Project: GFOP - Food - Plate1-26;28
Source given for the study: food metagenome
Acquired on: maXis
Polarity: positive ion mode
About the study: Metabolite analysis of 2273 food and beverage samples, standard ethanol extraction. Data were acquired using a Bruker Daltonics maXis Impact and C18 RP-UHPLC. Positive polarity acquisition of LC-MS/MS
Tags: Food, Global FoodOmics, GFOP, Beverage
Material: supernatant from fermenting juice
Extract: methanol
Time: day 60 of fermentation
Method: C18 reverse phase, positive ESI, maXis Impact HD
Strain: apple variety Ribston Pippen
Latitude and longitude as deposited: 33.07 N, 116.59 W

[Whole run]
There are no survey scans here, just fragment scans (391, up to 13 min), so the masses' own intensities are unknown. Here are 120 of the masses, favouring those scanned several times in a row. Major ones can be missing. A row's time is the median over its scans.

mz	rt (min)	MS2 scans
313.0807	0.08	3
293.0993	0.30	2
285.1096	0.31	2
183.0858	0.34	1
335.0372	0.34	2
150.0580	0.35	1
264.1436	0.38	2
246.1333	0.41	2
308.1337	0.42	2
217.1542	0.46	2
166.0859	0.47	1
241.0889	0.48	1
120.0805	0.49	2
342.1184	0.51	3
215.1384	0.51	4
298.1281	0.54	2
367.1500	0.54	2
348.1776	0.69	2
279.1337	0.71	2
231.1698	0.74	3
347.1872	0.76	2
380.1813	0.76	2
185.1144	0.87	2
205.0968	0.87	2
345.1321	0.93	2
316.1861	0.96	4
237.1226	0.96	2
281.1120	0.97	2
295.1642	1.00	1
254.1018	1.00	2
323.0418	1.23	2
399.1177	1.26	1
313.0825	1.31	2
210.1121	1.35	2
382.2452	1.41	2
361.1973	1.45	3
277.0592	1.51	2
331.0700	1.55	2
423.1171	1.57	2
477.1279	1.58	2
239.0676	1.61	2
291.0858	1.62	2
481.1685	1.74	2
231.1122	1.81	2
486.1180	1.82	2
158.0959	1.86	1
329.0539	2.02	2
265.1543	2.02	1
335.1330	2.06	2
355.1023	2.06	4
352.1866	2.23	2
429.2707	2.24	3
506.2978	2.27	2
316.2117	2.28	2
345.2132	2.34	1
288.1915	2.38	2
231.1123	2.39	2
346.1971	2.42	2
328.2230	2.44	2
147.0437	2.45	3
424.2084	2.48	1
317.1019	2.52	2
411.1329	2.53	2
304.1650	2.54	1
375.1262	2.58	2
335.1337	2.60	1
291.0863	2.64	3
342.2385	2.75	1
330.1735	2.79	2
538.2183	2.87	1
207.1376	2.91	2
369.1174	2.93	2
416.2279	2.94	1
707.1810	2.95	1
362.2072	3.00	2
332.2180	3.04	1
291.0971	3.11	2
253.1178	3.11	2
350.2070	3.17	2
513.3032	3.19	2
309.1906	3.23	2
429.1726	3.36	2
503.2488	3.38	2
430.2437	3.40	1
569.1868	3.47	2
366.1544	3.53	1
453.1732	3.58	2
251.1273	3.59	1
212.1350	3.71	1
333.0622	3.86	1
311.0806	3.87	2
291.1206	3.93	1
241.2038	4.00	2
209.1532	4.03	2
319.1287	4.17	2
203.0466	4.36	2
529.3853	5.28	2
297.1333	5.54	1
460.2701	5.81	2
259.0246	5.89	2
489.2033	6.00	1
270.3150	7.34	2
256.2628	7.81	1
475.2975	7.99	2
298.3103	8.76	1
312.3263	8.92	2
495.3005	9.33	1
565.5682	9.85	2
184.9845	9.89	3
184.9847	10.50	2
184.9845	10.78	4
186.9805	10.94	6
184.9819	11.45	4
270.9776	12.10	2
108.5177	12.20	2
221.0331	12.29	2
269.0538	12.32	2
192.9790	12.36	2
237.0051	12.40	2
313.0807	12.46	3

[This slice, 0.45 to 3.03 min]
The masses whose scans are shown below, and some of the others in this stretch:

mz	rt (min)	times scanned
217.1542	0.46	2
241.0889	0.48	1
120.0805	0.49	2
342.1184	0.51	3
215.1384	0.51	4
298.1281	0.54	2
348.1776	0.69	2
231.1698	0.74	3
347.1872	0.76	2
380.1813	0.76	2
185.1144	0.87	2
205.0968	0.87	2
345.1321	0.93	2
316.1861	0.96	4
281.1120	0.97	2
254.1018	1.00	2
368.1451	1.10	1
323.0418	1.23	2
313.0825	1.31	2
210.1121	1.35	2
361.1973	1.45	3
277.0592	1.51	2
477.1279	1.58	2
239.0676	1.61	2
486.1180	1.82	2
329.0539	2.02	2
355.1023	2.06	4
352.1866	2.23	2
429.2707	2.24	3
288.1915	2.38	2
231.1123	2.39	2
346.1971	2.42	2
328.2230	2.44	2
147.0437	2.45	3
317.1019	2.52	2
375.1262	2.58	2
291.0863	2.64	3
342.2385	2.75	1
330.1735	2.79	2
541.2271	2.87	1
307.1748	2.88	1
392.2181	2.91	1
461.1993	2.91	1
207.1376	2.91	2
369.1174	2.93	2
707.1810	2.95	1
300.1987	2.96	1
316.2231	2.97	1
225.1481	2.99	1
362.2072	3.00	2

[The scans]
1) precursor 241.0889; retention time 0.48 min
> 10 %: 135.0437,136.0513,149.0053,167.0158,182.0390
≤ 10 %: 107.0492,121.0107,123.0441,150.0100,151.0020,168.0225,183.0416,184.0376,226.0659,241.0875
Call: Low-mass fragments fit 107.0492 C7H7O+. Formula candidates: C12H17O3S+ 0.35.

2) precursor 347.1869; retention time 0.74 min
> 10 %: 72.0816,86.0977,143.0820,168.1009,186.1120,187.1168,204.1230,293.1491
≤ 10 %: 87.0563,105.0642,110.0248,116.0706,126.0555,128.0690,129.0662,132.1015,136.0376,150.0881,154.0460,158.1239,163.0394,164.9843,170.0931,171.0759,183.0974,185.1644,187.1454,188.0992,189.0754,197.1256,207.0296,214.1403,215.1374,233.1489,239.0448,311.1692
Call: Low-mass fragments fit 143.0820 C6H11N2O2+, 132.1015 C6H14NO2+, 116.0706 C5H10NO2+.

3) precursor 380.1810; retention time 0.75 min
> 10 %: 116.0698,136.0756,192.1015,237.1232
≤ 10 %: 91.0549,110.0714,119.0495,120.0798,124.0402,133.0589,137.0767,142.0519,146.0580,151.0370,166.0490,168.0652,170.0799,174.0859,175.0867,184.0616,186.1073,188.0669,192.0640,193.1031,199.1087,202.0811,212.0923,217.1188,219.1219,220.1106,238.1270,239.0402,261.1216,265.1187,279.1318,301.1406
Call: [M+H]+ of C18H25N3O6; a weak lead is Tyr-Thr-Pro, CC(O)C(NC(=O)C(N)Cc1ccc(O)cc1)C(=O)N1CCCC1C(=O)O or something close to it.
Peak formulas, by exact mass:
  237.1232 C12H17N2O3+
  217.1188 C9H17N2O4+
  212.0923 C10H14NO4+
  202.0811 C7H12N3O4+
  192.1015 C11H14NO2+
  188.0669 C6H10N3O4+
  175.0867 C10H11N2O+
  136.0756 C8H10NO+
  120.0798 C8H10N+
  116.0698 C5H10NO2+
  110.0714 C5H8N3+
  91.0549 C7H7+

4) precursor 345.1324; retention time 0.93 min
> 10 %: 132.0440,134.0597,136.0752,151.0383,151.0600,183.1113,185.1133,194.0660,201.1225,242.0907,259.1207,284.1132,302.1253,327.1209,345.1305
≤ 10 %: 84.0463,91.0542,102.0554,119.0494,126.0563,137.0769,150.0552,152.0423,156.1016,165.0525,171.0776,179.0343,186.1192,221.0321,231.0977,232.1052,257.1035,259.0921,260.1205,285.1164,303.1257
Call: Low-mass fragments fit 156.1016 C8H14NO2+, 151.0600 C5H11O5+, 136.0752 C8H10NO+, 102.0554 C4H8NO2+, 91.0542 C7H7+. Possible markers: 136.0752 (tyrosine immonium), 91.0542 (benzyl or tropylium).

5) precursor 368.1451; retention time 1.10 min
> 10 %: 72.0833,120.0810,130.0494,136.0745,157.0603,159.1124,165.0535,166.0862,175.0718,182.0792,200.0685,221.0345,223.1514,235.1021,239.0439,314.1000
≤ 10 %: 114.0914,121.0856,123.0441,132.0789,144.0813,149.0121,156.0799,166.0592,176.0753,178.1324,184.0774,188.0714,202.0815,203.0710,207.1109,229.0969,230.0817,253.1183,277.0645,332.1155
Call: Low-mass fragments fit 159.1124 C7H15N2O2+, 157.0603 C6H9N2O3+, 130.0494 C5H8NO3+, 123.0441 C7H7O2+, 120.0810 C8H10N+, 114.0914 C6H12NO+. Possible markers: 120.0810 (phenylalanine immonium).

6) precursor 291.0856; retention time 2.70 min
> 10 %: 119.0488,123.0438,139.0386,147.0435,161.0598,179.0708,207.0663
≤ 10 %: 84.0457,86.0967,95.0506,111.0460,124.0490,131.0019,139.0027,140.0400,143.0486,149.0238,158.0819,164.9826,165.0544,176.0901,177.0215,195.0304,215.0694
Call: Level 2: epicatechin | C15H14O6 | [M+H]+ | Oc1cc(O)c2c(c1)OC(c1ccc(O)c(O)c1)C(O)C2 The spectrum does not separate it from 3`,4,4`,5,7-Pentahydroxyflavan (Oc1cc(O)c2c(c1)OC(c1ccc(O)c(O)c1)CC2O).
Peak formulas, by exact mass:
  179.0708 C10H11O3+
  165.0544 C9H9O3+
  161.0598 C10H9O2+
  147.0435 C9H7O2+
  143.0486 C10H7O+
  139.0386 C7H7O3+
  123.0438 C7H7O2+
  119.0488 C8H7O+

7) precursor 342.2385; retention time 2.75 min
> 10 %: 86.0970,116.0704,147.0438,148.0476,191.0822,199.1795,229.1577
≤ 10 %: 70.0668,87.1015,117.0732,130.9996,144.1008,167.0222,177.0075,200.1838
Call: [M+H]+ of C17H31N3O4; a weak lead is Ile-Ile-Pro, CCC(C)C(N)C(=O)NC(C(=O)N1CCCC1C(=O)O)C(C)CC or something close to it.
Possible structures for C17H31N3O4 [M+H]+ (probability):
  Ile-Ile-Pro, CCC(C)C(N)C(=O)NC(C(=O)N1CCCC1C(=O)O)C(C)CC (0.10)
  Ile-Leu-Pro, CCC(C)C(N)C(=O)NC(CC(C)C)C(=O)N1CCCC1C(=O)O (0.03)
  none of these (0.87)
Peak formulas, by exact mass:
  229.1577 C16H21O+
  199.1795 C11H23N2O+
  147.0438 C9H7O2+
  144.1008 C7H14NO2+
  116.0704 C5H10NO2+
  86.0970 C5H12N+

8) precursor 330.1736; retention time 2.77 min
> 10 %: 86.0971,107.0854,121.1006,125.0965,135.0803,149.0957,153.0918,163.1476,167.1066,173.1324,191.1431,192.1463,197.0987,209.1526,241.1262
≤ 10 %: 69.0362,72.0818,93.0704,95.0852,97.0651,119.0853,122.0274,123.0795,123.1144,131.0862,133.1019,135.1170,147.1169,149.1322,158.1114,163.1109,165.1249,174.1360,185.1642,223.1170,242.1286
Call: C16H28NO4S+; most likely C16H27NO4S as [M+H]+. No structure assigned.
Possible structures for C16H27NO4S [M+H]+ (probability):
  CC1=C(C(=O)CC(C)SCC(N)C(=O)O)C(C)(C)CC(O)C1 (in silico) (0.11)
  none of these (0.89)
Peak formulas, by exact mass:
  241.1262 C13H21O2S+ loss of C3H7NO2
  209.1526 C13H21O2+
  197.0987 C11H17OS+
  191.1431 C13H19O+
  173.1324 C13H17+
  167.1066 C10H15O2+
  163.1476 C12H19+
  163.1109 C11H15O+
  153.0918 C9H13O2+
  149.1322 C11H17+
  149.0957 C10H13O+
  147.1169 C11H15+
  135.1170 C10H15+
  135.0803 C9H11O+
  133.1019 C10H13+
  131.0862 C10H11+
  125.0965 C8H13O+
  123.0795 C8H11O+
  122.0274 C3H8NO2S+
  121.1006 C9H13+
  119.0853 C9H11+
  107.0854 C8H11+
  97.0651 C6H9O+
  95.0852 C7H11+
  93.0704 C7H9+
  86.0971 C5H12N+

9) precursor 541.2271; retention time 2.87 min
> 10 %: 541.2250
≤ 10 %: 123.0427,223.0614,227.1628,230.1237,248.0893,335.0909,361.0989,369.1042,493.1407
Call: Ion formula probably C24H38NaO12+. A better scan would help confirm this.

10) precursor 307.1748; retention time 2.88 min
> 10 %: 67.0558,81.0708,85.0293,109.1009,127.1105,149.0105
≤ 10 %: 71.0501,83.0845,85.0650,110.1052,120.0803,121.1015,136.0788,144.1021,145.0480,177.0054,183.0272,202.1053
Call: Composition C14H27O7+; not identified further. A better scan would help confirm this.
Peak formulas, by exact mass:
  121.1015 C9H13+
  109.1009 C8H13+
  85.0650 C5H9O+
  83.0845 C6H11+

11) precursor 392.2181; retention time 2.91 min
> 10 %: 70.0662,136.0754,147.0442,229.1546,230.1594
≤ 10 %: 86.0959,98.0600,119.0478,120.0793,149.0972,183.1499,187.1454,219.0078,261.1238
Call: [M+H]+ of C20H29N3O5; a weak lead is Tyr-Pro-Ile, CCC(C)C(NC(=O)C1CCCN1C(=O)C(N)Cc1ccc(O)cc1)C(=O)O or something close to it.
Possible structures for C20H29N3O5 [M+H]+ (probability):
  Tyr-Pro-Ile, CCC(C)C(NC(=O)C1CCCN1C(=O)C(N)Cc1ccc(O)cc1)C(=O)O (0.11)
  none of these (0.89)
Peak formulas, by exact mass:
  261.1238 C14H17N2O3+
  229.1546 C11H21N2O3+
  183.1499 C10H19N2O+
  147.0442 C9H7O2+
  136.0754 C8H10NO+
  98.0600 C5H8NO+
  86.0959 C5H12N+

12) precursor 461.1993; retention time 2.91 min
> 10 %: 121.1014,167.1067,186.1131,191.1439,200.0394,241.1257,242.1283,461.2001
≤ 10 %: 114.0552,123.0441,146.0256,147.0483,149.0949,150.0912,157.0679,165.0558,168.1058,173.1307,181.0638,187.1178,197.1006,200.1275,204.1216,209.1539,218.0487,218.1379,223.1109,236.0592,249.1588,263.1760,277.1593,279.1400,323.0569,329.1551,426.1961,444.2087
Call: Ion formula probably C19H34NaO11+. Another ion of the same compound would help confirm this.

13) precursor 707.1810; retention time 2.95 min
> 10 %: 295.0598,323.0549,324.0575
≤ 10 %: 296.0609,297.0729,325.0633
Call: Ion formula probably C32H35O18+.
Peak formulas, by exact mass:
  323.0549 C18H11O6+
  295.0598 C17H11O5+

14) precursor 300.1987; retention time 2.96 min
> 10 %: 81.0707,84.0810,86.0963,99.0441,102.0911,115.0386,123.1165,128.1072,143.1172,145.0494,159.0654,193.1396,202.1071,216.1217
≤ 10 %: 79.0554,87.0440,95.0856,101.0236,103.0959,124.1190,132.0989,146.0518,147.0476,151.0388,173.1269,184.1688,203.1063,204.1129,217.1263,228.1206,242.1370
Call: Likely magnesium adduct ion: MgC12H31NO4Na+.

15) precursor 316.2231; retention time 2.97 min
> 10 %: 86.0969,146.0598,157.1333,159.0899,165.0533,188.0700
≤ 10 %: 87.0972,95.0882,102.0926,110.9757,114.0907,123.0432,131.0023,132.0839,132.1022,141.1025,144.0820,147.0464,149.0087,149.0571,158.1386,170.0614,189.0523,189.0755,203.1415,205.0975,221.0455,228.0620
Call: C15H30N3O4+; most likely C15H29N3O4 as [M+H]+. No structure assigned. A better scan would help confirm this.
Peak formulas, by exact mass:
  157.1333 C8H17N2O+
  146.0598 C9H8NO+
  132.1022 C6H14NO2+
  123.0432 C7H7O2+
  86.0969 C5H12N+

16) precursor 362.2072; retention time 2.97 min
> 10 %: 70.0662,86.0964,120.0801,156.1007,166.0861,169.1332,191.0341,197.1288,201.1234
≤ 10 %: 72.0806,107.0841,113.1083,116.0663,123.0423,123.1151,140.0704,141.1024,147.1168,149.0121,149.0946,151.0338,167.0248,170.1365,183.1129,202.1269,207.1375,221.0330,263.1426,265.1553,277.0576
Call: [M+H]+ of C19H27N3O4; a weak lead is Pro-Val-Phe, CC(C)C(NC(=O)C1CCCN1)C(=O)NC(Cc1ccccc1)C(=O)O or something close to it.
Peak formulas, by exact mass:
  265.1553 C14H21N2O3+ loss of C5H7NO
  201.1234 C9H17N2O3+
  197.1288 C10H17N2O2+
  191.0341 C10H7O4+
  183.1129 C9H15N2O2+
  169.1332 C9H17N2O+
  166.0861 C9H12NO2+
  141.1024 C7H13N2O+
  120.0801 C8H10N+
  86.0964 C5H12N+

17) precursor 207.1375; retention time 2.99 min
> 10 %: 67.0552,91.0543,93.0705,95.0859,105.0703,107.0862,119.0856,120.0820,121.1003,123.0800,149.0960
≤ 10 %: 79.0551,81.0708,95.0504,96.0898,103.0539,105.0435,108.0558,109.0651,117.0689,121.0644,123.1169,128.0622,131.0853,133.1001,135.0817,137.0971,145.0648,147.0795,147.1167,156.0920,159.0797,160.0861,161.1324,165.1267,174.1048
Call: Formula candidates: C13H19O2+ 0.59. Assuming C13H19O2+: fragments: 161.1324 C12H17+, 159.0797 C11H11O+, 149.0960 C10H13O+, 147.1167 C11H15+, 133.1001 C10H13+, 131.0853 C10H11+, 123.0800 C8H11O+, 121.1003 C9H13+, 121.0644 C8H9O+, 119.0856 C9H11+, 117.0689 C9H9+, 109.0651 C7H9O+, 107.0862 C8H11+, 105.0703 C8H9+, 103.0539 C8H7+, 95.0859 C7H11+, 93.0705 C7H9+, 91.0543 C7H7+, 79.0551 C6H7+.

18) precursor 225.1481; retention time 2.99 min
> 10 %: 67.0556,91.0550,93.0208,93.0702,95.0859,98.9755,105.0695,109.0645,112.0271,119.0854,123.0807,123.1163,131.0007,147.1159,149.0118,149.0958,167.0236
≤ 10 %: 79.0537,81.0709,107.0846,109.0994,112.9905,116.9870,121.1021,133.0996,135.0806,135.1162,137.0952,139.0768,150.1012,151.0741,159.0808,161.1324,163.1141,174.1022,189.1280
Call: C13H21O3+; most likely C13H20O3 as [M+H]+. No structure assigned.
Peak formulas, by exact mass:
  189.1280 C13H17O+ loss of 2 H2O
  161.1324 C12H17+ loss of CH2O2 + H2O
  159.0808 C11H11O+
  149.0958 C10H13O+ loss of C3H8O2
  147.1159 C11H15+ loss of C2H6O3
  137.0952 C9H13O+ loss of C4H8O2
  135.1162 C10H15+ loss of C3H6O3
  135.0806 C9H11O+ loss of C4H10O2
  123.1163 C9H15+
  123.0807 C8H11O+
  119.0854 C9H11+
  109.0645 C7H9O+
  107.0846 C8H11+
  105.0695 C8H9+
  95.0859 C7H11+
  93.0702 C7H9+
  91.0550 C7H7+
  79.0537 C6H7+

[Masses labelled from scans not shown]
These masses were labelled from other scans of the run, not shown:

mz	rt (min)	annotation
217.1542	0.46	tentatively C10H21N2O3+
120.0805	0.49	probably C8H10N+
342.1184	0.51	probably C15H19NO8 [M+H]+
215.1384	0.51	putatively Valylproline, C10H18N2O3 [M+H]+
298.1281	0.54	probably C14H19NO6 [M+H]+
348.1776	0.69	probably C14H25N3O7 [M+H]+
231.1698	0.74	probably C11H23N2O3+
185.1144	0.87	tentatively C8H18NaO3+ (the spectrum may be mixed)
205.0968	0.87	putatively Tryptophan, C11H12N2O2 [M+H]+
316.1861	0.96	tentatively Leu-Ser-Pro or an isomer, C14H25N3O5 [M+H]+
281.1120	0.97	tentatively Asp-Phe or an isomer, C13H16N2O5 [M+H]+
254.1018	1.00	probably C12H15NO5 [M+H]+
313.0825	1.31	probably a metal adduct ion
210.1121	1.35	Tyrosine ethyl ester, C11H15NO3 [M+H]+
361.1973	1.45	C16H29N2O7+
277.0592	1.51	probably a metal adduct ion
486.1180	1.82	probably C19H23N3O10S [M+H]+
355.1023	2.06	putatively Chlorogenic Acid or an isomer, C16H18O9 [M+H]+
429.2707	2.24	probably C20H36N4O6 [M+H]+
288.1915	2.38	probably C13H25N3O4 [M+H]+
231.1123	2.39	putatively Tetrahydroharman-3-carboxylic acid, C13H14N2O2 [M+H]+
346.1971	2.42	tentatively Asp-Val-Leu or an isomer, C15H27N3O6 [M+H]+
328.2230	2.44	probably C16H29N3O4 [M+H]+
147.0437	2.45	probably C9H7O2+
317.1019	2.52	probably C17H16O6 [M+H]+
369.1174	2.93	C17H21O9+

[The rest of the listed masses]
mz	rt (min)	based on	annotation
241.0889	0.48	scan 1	unassigned
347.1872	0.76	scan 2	unassigned
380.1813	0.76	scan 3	tentatively Tyr-Thr-Pro or an isomer, C18H25N3O6 [M+H]+
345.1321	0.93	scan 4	unassigned
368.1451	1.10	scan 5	unassigned
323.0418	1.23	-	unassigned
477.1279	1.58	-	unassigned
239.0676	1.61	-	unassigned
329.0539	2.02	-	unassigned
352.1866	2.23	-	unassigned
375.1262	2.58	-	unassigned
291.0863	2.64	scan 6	putatively epicatechin or an isomer, C15H14O6 [M+H]+
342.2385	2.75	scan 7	tentatively Ile-Ile-Pro or an isomer, C17H31N3O4 [M+H]+
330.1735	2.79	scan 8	probably C16H27NO4S [M+H]+
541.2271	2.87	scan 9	tentatively C24H38NaO12+
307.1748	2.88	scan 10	probably C14H27O7+
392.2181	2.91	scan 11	tentatively Tyr-Pro-Ile or an isomer, C20H29N3O5 [M+H]+
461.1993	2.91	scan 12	tentatively C19H34NaO11+
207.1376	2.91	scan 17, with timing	probably [M+H-H2O]+ of the molecule that gives 225.1481 (C13H20O3)
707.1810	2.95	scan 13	tentatively C32H35O18+
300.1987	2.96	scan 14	probably a magnesium adduct ion
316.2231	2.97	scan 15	probably C15H29N3O4 [M+H]+
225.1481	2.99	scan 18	probably C13H20O3 [M+H]+
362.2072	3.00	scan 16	tentatively Pro-Val-Phe or an isomer, C19H27N3O4 [M+H]+

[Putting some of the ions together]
- At 2.99 min, 2 masses probably come from one molecule, C13H20O3: 225.1481 [M+H]+ and 207.1376 [M+H-H2O]+.